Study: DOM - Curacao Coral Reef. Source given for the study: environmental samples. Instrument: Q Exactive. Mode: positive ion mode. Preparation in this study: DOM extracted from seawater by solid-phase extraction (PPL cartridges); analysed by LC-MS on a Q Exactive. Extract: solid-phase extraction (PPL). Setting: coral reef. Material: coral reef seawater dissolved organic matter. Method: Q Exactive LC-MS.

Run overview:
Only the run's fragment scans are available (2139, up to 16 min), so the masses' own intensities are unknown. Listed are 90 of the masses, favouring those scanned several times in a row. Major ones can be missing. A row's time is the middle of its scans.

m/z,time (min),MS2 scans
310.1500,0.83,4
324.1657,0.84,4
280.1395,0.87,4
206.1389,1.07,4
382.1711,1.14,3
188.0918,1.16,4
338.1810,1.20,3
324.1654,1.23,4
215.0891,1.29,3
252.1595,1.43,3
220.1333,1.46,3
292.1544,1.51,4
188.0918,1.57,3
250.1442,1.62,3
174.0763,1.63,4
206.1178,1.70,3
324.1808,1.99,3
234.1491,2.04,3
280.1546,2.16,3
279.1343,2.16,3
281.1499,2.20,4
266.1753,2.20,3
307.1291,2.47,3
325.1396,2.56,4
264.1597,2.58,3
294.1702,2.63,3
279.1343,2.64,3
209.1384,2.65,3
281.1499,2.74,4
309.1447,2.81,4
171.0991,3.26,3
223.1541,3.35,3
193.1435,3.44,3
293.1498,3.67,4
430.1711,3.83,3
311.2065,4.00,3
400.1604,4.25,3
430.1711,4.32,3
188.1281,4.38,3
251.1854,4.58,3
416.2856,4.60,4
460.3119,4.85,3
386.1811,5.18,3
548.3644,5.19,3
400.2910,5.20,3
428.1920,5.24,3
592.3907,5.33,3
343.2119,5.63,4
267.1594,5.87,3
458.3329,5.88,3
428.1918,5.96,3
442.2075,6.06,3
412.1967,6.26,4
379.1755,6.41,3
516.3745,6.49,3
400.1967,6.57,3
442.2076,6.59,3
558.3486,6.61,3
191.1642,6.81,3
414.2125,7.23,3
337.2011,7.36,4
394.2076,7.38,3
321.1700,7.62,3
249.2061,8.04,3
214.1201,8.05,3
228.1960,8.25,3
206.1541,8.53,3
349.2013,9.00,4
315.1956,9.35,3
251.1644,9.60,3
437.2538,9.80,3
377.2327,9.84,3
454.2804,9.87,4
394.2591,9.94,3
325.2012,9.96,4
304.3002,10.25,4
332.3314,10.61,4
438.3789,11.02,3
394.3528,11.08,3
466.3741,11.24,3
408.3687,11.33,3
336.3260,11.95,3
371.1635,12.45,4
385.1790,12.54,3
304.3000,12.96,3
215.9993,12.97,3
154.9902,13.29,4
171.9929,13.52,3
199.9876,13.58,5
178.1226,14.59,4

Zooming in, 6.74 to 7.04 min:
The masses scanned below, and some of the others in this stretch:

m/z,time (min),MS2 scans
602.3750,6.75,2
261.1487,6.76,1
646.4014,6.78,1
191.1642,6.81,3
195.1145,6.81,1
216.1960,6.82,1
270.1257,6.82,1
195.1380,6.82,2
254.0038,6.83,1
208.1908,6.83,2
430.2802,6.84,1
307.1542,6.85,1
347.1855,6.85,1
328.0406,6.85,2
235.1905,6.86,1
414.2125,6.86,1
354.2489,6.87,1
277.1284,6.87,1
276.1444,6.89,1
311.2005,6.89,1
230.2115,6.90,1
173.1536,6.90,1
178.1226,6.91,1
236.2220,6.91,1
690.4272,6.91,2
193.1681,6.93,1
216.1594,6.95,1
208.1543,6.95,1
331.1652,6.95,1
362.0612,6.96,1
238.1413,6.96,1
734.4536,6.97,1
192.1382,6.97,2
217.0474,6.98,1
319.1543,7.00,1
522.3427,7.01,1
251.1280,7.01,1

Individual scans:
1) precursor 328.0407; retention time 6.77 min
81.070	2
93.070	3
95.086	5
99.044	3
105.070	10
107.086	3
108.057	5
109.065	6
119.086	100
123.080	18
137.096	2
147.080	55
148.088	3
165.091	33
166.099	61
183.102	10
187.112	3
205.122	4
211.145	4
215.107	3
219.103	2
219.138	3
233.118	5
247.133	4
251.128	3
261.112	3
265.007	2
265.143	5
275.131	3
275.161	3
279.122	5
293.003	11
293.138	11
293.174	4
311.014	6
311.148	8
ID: Mass differences fit H2O + NH3 to 293.003. Small ions: 123.080 C8H11O+, 119.086 C9H11+, 109.065 C7H9O+, 105.070 C8H9+. Tentative formulas, best first: C14H15ClNO4S+, score 0.43. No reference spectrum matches.

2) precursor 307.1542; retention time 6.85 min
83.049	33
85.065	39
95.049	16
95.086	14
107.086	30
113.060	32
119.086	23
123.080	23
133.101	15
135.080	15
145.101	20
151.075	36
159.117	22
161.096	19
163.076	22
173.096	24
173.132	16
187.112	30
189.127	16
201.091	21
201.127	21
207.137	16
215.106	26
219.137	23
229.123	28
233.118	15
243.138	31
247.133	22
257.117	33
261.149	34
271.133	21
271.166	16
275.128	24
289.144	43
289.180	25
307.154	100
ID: Ion C17H23O5+, likely [M+H]+ of C17H22O5; structure open. (p = 0.76).
Chance of each structure for C17H22O5 [M+H]+: Tenulin, CC1CC2OC(=O)C3(C)C2C(OC3(C)O)C2(C)C(=O)C=CC12: 9% | Arnicolide A, CC(=O)OC1C2C(CC(C)C3C=CC(=O)C31C)OC(=O)C2C: 4% | other: 87%
Fragment ions: 83.049 C5H7O+ | 85.065 C5H9O+ | 95.049 C6H7O+ | 95.086 C7H11+ | 107.086 C8H11+ | 113.060 C6H9O2+ (C11H14O3 lost) | 119.086 C9H11+ (C8H12O5 lost) | 123.080 C8H11O+ (C9H12O4 lost) | 133.101 C10H13+ (C7H10O5 lost) | 135.080 C9H11O+ (C8H12O4 lost) | 145.101 C11H13+ (C6H10O5 lost) | 151.075 C9H11O2+ (C8H12O3 lost) | 159.117 C12H15+ (C5H8O5 lost) | 161.096 C11H13O+ (C6H10O4 lost) | 163.076 C10H11O2+ (C7H12O3 lost) | 173.096 C12H13O+ (C5H10O4 lost) | 173.132 C13H17+ (C4H6O5 lost) | 187.112 C13H15O+ (C4H8O4 lost) | 189.127 C13H17O+ (C4H6O4 lost) | 201.091 C13H13O2+ (C4H10O3 lost) | 201.127 C14H17O+ (C3H6O4 lost) | 207.137 C13H19O2+ (C4H4O3 lost) | 215.106 C14H15O2+ (C3H8O3 lost) | 219.137 C14H19O2+ (C3H4O3 lost) | 233.118 C14H17O3+ (C3H6O2 lost) | 243.138 C16H19O2+ (CH2O2 + H2O lost) | 247.133 C15H19O3+ (C2H4O2 lost) | 257.117 C16H17O3+ | 261.149 C16H21O3+ (CH2O2 lost) | 271.133 C17H19O3+ (2 H2O lost) | 275.128 C16H19O4+ (CH4O lost) | 289.144 C17H21O4+ (H2O lost) | 307.154 precursor

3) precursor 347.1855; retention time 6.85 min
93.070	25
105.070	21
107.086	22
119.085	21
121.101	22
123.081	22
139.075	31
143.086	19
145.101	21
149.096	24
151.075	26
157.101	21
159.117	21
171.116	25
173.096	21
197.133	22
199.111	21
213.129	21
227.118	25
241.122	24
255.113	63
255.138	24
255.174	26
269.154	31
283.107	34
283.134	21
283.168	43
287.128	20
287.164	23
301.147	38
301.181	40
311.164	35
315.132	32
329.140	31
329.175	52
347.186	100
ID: Ion formula C20H27O5+; adduct and structure open. (p = 1.00).
Fragment ions: 93.070 C7H9+ | 105.070 C8H9+ | 107.086 C8H11+ | 119.085 C9H11+ | 121.101 C9H13+ | 123.081 C8H11O+ | 139.075 C8H11O2+ | 143.086 C11H11+ | 145.101 C11H13+ | 149.096 C10H13O+ (C10H14O4 lost) | 151.075 C9H11O2+ (C11H16O3 lost) | 157.101 C12H13+ (C8H14O5 lost) | 159.117 C12H15+ (C8H12O5 lost) | 171.116 C13H15+ (C7H12O5 lost) | 173.096 C12H13O+ (C8H14O4 lost) | 197.133 C15H17+ (C5H10O5 lost) | 241.122 C16H17O2+ (C4H10O3 lost) | 255.138 C17H19O2+ (C3H8O3 lost) | 255.174 C18H23O+ (C2H4O4 lost) | 269.154 C18H21O2+ (C2H6O3 lost) | 287.128 C17H19O4+ (C3H8O lost) | 287.164 C18H23O3+ (C2H4O2 lost) | 301.181 C19H25O3+ (CH2O2 lost) | 311.164 C20H23O3+ (2 H2O lost) | 329.175 C20H25O4+ (H2O lost) | 347.186 precursor

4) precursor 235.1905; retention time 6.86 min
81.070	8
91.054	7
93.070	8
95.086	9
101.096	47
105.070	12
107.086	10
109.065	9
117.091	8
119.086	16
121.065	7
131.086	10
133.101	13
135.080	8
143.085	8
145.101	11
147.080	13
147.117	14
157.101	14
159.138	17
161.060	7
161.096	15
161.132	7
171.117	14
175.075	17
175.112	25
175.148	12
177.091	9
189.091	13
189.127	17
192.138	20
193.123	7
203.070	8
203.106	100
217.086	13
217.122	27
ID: Ion C12H27O4+, likely [M+H]+ of C12H26O4; structure open.

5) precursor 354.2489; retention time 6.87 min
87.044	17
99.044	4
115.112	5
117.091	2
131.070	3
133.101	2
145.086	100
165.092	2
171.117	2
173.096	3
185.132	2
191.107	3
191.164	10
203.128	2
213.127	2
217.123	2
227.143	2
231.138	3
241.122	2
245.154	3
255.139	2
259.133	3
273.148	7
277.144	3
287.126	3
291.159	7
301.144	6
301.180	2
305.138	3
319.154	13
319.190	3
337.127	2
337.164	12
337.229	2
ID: Ion C16H36NO7+, likely [M+NH4]+ of C16H32O7; structure open. (p = 0.91).
Fragment ions: 87.044 C4H7O2+ | 115.112 C7H15O+ | 145.086 C7H13O3+ | 191.164 C10H23O3+ (C6H13NO4 lost)

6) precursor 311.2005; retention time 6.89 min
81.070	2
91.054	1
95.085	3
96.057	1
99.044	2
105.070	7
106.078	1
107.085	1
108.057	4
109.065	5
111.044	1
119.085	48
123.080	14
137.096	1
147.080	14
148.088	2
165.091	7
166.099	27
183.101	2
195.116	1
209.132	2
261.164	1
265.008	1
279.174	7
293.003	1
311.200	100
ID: Ion formula probably C21H27O2+. (p = 0.82).
Fragment ions: 95.085 C7H11+ | 99.044 C5H7O2+ | 105.070 C8H9+ | 109.065 C7H9O+ | 119.085 C9H11+ (C12H16O2 lost) | 123.080 C8H11O+ (C13H16O lost) | 147.080 C10H11O+ (C11H16O lost) | 165.091 C10H13O2+ (C11H14 lost) | 166.099 C10H14O2+• | 209.132 C16H17+ (C5H10O2 lost) | 279.174 C20H23O+ (CH4O lost) | 311.200 precursor

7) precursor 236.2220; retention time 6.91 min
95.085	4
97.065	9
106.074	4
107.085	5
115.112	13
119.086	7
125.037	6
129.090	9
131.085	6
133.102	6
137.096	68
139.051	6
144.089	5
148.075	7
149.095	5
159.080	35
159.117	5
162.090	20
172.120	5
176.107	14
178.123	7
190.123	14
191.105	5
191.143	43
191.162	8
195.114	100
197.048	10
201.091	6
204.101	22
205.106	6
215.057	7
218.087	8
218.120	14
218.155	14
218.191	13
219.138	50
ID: No confident formula. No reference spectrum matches.

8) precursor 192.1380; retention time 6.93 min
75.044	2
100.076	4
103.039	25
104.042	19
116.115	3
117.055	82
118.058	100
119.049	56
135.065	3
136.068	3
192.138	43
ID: Ion formula C12H18NO+; adduct and structure open. Much of the strong signal is not assigned to this ion.

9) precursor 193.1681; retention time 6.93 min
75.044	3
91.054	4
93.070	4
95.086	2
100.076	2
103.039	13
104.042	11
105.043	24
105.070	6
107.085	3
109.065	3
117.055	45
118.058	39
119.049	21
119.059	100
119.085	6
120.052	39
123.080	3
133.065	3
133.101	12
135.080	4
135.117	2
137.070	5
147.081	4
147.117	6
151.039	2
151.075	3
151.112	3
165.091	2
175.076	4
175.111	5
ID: Small ions: 147.117 C11H15+, 133.101 C10H13+, 119.085 C9H11+, 105.070 C8H9+. No confident formula. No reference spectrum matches.

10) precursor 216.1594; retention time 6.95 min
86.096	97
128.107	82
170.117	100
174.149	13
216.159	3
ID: Best structure, with high confidence: Ethyl 3-(N-butylacetamido)propionate, CCCCN(CCC(=O)OCC)C(C)=O (C11H21NO3, [M+H]+). (p = 0.96). Likely class: Carboxylic acids and derivatives.
Chance of each structure for C11H21NO3 [M+H]+: Ethyl 3-(N-butylacetamido)propionate, CCCCN(CCC(=O)OCC)C(C)=O: 96% | other: 4%
Fragment ions: 86.096 C5H12N+ (C6H10O3 lost) | 128.107 C7H14NO+ (C4H8O2 lost) | 170.117 C9H16NO2+ (C2H6O lost) | 174.149 C9H20NO2+ (C2H2O lost) | 216.159 precursor

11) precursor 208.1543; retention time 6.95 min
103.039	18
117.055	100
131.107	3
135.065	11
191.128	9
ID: Ion C9H22NO4+, likely [M+NH4]+ of C9H18O4; structure open. Much of the strong signal is not assigned to this ion.

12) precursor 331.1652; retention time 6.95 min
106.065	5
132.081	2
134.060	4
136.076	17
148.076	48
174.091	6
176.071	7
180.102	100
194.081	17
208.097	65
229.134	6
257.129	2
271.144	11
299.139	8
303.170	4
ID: Ion formula C18H23N2O4+; adduct and structure open. (p = 1.00).
Fragment ions: 106.065 C7H8N+ | 134.060 C8H8NO+ (C10H15NO3 lost) | 136.076 C8H10NO+ (C10H13NO3 lost) | 148.076 C9H10NO+ (C9H13NO3 lost) | 174.091 C11H12NO+ (C7H11NO3 lost) | 176.071 C10H10NO2+ (C8H13NO2 lost) | 180.102 C10H14NO2+ (C8H9NO2 lost) | 194.081 C10H12NO3+ (C8H11NO lost) | 208.097 C11H14NO3+ (C7H9NO lost) | 229.134 C14H17N2O+ (C4H6O3 lost) | 271.144 C16H19N2O2+ (C2H4O2 lost) | 299.139 C17H19N2O3+ (CH4O lost) | 303.170 C17H23N2O3+ (CO lost)

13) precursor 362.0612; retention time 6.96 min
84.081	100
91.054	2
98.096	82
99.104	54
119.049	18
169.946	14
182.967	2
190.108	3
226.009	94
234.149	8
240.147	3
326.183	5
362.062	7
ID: Tentative formulas, best first: C11H18NNaO9P+, score 0.54; C18H17ClNO3S+, score 0.12. Top candidate: [M+Na]+ of C11H18NO9P. If C11H18NNaO9P+: fragment formulas: 226.009 C3H10NNaO7P+, 119.049 C8H7O+, 98.096 C6H12N+, 84.081 C5H10N+. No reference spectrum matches.

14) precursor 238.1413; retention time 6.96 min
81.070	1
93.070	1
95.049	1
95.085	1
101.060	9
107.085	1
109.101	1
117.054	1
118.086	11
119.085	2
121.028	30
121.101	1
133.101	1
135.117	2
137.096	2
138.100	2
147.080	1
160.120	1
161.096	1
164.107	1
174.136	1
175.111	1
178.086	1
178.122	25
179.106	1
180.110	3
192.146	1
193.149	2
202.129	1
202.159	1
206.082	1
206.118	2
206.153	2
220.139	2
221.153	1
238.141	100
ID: Elutes with scan 10, and together they fit one molecule, C11H21NO3, as [M+H]+ there and [M+Na]+ here. That would make the ion C11H21NNaO3+.
Fragment ions: 101.060 C5H9O2+ (C6H12NNaO lost) | 118.086 C5H12NO2+ (C6H9NaO lost) | 119.085 C9H11+ | 135.117 C10H15+ | 137.096 C9H13O+ | 161.096 C11H13O+ | 164.107 C10H14NO+ | 178.122 C11H16NO+ | 179.106 C11H15O2+ | 238.141 precursor

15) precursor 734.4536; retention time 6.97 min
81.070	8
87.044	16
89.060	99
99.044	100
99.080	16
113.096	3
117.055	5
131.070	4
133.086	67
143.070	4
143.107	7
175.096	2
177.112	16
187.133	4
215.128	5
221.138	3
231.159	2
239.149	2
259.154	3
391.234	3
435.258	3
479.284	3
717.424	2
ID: Ion C33H68NO16+, likely [M+NH4]+ of C33H64O16; structure open. (p = 0.97).
Fragment ions: 81.070 C6H9+ | 87.044 C4H7O2+ | 89.060 C4H9O2+ | 99.044 C5H7O2+ | 99.080 C6H11O+ | 117.055 C5H9O3+ | 131.070 C6H11O3+ | 133.086 C6H13O3+ | 143.107 C8H15O2+ | 177.112 C8H17O4+ | 187.133 C10H19O3+ | 215.128 C11H19O4+

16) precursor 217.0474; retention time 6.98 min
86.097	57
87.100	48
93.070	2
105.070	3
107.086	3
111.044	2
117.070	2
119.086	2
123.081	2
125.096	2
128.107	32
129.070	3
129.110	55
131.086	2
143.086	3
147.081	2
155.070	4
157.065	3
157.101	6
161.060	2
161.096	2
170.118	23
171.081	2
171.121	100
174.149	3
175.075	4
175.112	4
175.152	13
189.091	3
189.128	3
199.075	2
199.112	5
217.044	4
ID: No confident formula. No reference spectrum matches.

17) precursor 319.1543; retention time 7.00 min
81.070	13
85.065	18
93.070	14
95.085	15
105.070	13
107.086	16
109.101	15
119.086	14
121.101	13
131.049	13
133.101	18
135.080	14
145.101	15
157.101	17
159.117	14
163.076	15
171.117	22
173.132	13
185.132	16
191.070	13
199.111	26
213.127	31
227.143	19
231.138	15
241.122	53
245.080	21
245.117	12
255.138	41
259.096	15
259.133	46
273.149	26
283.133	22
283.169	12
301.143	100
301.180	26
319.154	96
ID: Ion formula C18H23O5+; adduct and structure open. (p = 1.00).
Fragment ions: 81.070 C6H9+ | 85.065 C5H9O+ | 93.070 C7H9+ | 95.085 C7H11+ | 105.070 C8H9+ | 107.086 C8H11+ | 109.101 C8H13+ | 119.086 C9H11+ | 121.101 C9H13+ (C9H10O5 lost) | 131.049 C9H7O+ (C9H16O4 lost) | 133.101 C10H13+ (C8H10O5 lost) | 135.080 C9H11O+ (C9H12O4 lost) | 145.101 C11H13+ (C7H10O5 lost) | 157.101 C12H13+ (C6H10O5 lost) | 159.117 C12H15+ (C6H8O5 lost) | 163.076 C10H11O2+ (C8H12O3 lost) | 171.117 C13H15+ (C5H8O5 lost) | 173.132 C13H17+ (C5H6O5 lost) | 185.132 C14H17+ (C4H6O5 lost) | 191.070 C11H11O3+ (C7H12O2 lost) | 199.111 C14H15O+ (C4H8O4 lost) | 213.127 C15H17O+ (C3H6O4 lost) | 227.143 C16H19O+ (C2H4O4 lost) | 231.138 C15H19O2+ (C3H4O3 lost) | 241.122 C16H17O2+ (C2H6O3 lost) | 245.080 C14H13O4+ (C4H10O lost) | 245.117 C15H17O3+ (C3H6O2 lost) | 255.138 C17H19O2+ (CH2O2 + H2O lost) | 259.096 C15H15O4+ (C3H8O lost) | 259.133 C16H19O3+ (C2H4O2 lost) | 273.149 C17H21O3+ (CH2O2 lost) | 283.133 C18H19O3+ (2 H2O lost) | 301.143 C18H21O4+ (H2O lost) | 319.154 precursor

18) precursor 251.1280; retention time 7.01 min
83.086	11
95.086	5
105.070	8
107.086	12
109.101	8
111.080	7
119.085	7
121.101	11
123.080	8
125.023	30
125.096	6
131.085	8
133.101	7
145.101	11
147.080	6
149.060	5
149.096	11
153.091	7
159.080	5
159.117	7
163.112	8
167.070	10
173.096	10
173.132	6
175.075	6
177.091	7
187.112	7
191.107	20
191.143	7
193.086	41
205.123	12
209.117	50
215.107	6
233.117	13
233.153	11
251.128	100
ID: Ion formula C14H19O4+; adduct and structure open. (p = 1.00).
Fragment ions: 83.086 C6H11+ (C8H8O4 lost) | 95.086 C7H11+ (C7H8O4 lost) | 105.070 C8H9+ (C6H10O4 lost) | 107.086 C8H11+ (C6H8O4 lost) | 109.101 C8H13+ (C6H6O4 lost) | 111.080 C7H11O+ (C7H8O3 lost) | 119.085 C9H11+ (C5H8O4 lost) | 121.101 C9H13+ (C5H6O4 lost) | 123.080 C8H11O+ (C6H8O3 lost) | 125.023 C6H5O3+ (C8H14O lost) | 125.096 C8H13O+ (C6H6O3 lost) | 131.085 C10H11+ (C4H8O4 lost) | 133.101 C10H13+ (C4H6O4 lost) | 145.101 C11H13+ (C3H6O4 lost) | 147.080 C10H11O+ (C4H8O3 lost) | 149.060 C9H9O2+ (C5H10O2 lost) | 149.096 C10H13O+ (C4H6O3 lost) | 153.091 C9H13O2+ (C5H6O2 lost) | 159.080 C11H11O+ (C3H8O3 lost) | 159.117 C12H15+ (C2H4O4 lost) | 163.112 C11H15O+ (C3H4O3 lost) | 167.070 C9H11O3+ (C5H8O lost) | 173.096 C12H13O+ (C2H6O3 lost) | 173.132 C13H17+ (CH2O4 lost) | 175.075 C11H11O2+ (C3H8O2 lost) | 177.091 C11H13O2+ (C3H6O2 lost) | 187.112 C13H15O+ (CH2O2 + H2O lost) | 191.107 C12H15O2+ (C2H4O2 lost) | 193.086 C11H13O3+ (C3H6O lost) | 205.123 C13H17O2+ (CH2O2 lost) | 209.117 C12H17O3+ (C2H2O lost) | 215.107 C14H15O2+ (2 H2O lost) | 233.117 C14H17O3+ (H2O lost) | 251.128 precursor

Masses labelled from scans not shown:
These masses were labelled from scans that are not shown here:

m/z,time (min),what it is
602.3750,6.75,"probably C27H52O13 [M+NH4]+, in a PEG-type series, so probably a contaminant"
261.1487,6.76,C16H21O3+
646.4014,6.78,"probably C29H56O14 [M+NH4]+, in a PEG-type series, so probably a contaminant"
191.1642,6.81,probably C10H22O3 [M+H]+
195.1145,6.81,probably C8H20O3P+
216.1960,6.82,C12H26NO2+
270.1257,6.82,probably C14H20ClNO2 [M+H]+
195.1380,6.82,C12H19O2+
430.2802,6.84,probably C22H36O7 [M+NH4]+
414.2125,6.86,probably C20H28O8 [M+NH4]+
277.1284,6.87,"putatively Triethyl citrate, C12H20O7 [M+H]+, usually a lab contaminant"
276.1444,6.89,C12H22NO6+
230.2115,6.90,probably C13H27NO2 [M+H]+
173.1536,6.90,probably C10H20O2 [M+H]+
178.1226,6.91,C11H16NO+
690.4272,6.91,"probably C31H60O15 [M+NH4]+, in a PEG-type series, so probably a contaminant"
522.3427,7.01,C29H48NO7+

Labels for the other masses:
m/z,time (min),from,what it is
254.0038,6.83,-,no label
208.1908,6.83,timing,probably [M+NH4]+ of the molecule that gives 191.1642 (C10H22O3)
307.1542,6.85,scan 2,probably C17H22O5 [M+H]+
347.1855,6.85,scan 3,C20H27O5+
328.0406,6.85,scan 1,no label
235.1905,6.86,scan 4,probably C12H26O4 [M+H]+
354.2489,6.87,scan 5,probably C16H32O7 [M+NH4]+
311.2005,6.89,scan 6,tentatively C21H27O2+
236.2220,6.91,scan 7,no label
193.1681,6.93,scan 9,no label
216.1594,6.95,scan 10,"Ethyl 3-(N-butylacetamido)propionate, C11H21NO3 [M+H]+"
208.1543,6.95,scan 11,probably C9H18O4 [M+NH4]+ (the spectrum may be mixed)
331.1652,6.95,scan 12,C18H23N2O4+
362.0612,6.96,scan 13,no label
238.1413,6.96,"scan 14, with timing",probably [M+Na]+ of the molecule that gives 216.1594 (Ethyl 3-(N-butylacetamido)propionate)
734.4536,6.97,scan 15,"probably C33H64O16 [M+NH4]+, in a PEG-type series, so probably a contaminant"
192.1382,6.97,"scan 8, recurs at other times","probably C12H18NO+ (the spectrum may be mixed) (perhaps background, or a peak's tail)"
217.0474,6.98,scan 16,no label
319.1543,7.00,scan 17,C18H23O5+
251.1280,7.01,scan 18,C14H19O4+

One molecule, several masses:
- At 6.81 min, 2 masses probably come from one molecule, C10H22O3: 191.1642 [M+H]+ and 208.1908 [M+NH4]+.
- At 6.95 min, 2 masses probably come from one molecule, Ethyl 3-(N-butylacetamido)propionate (C11H21NO3): 216.1594 [M+H]+ and 238.1413 [M+Na]+.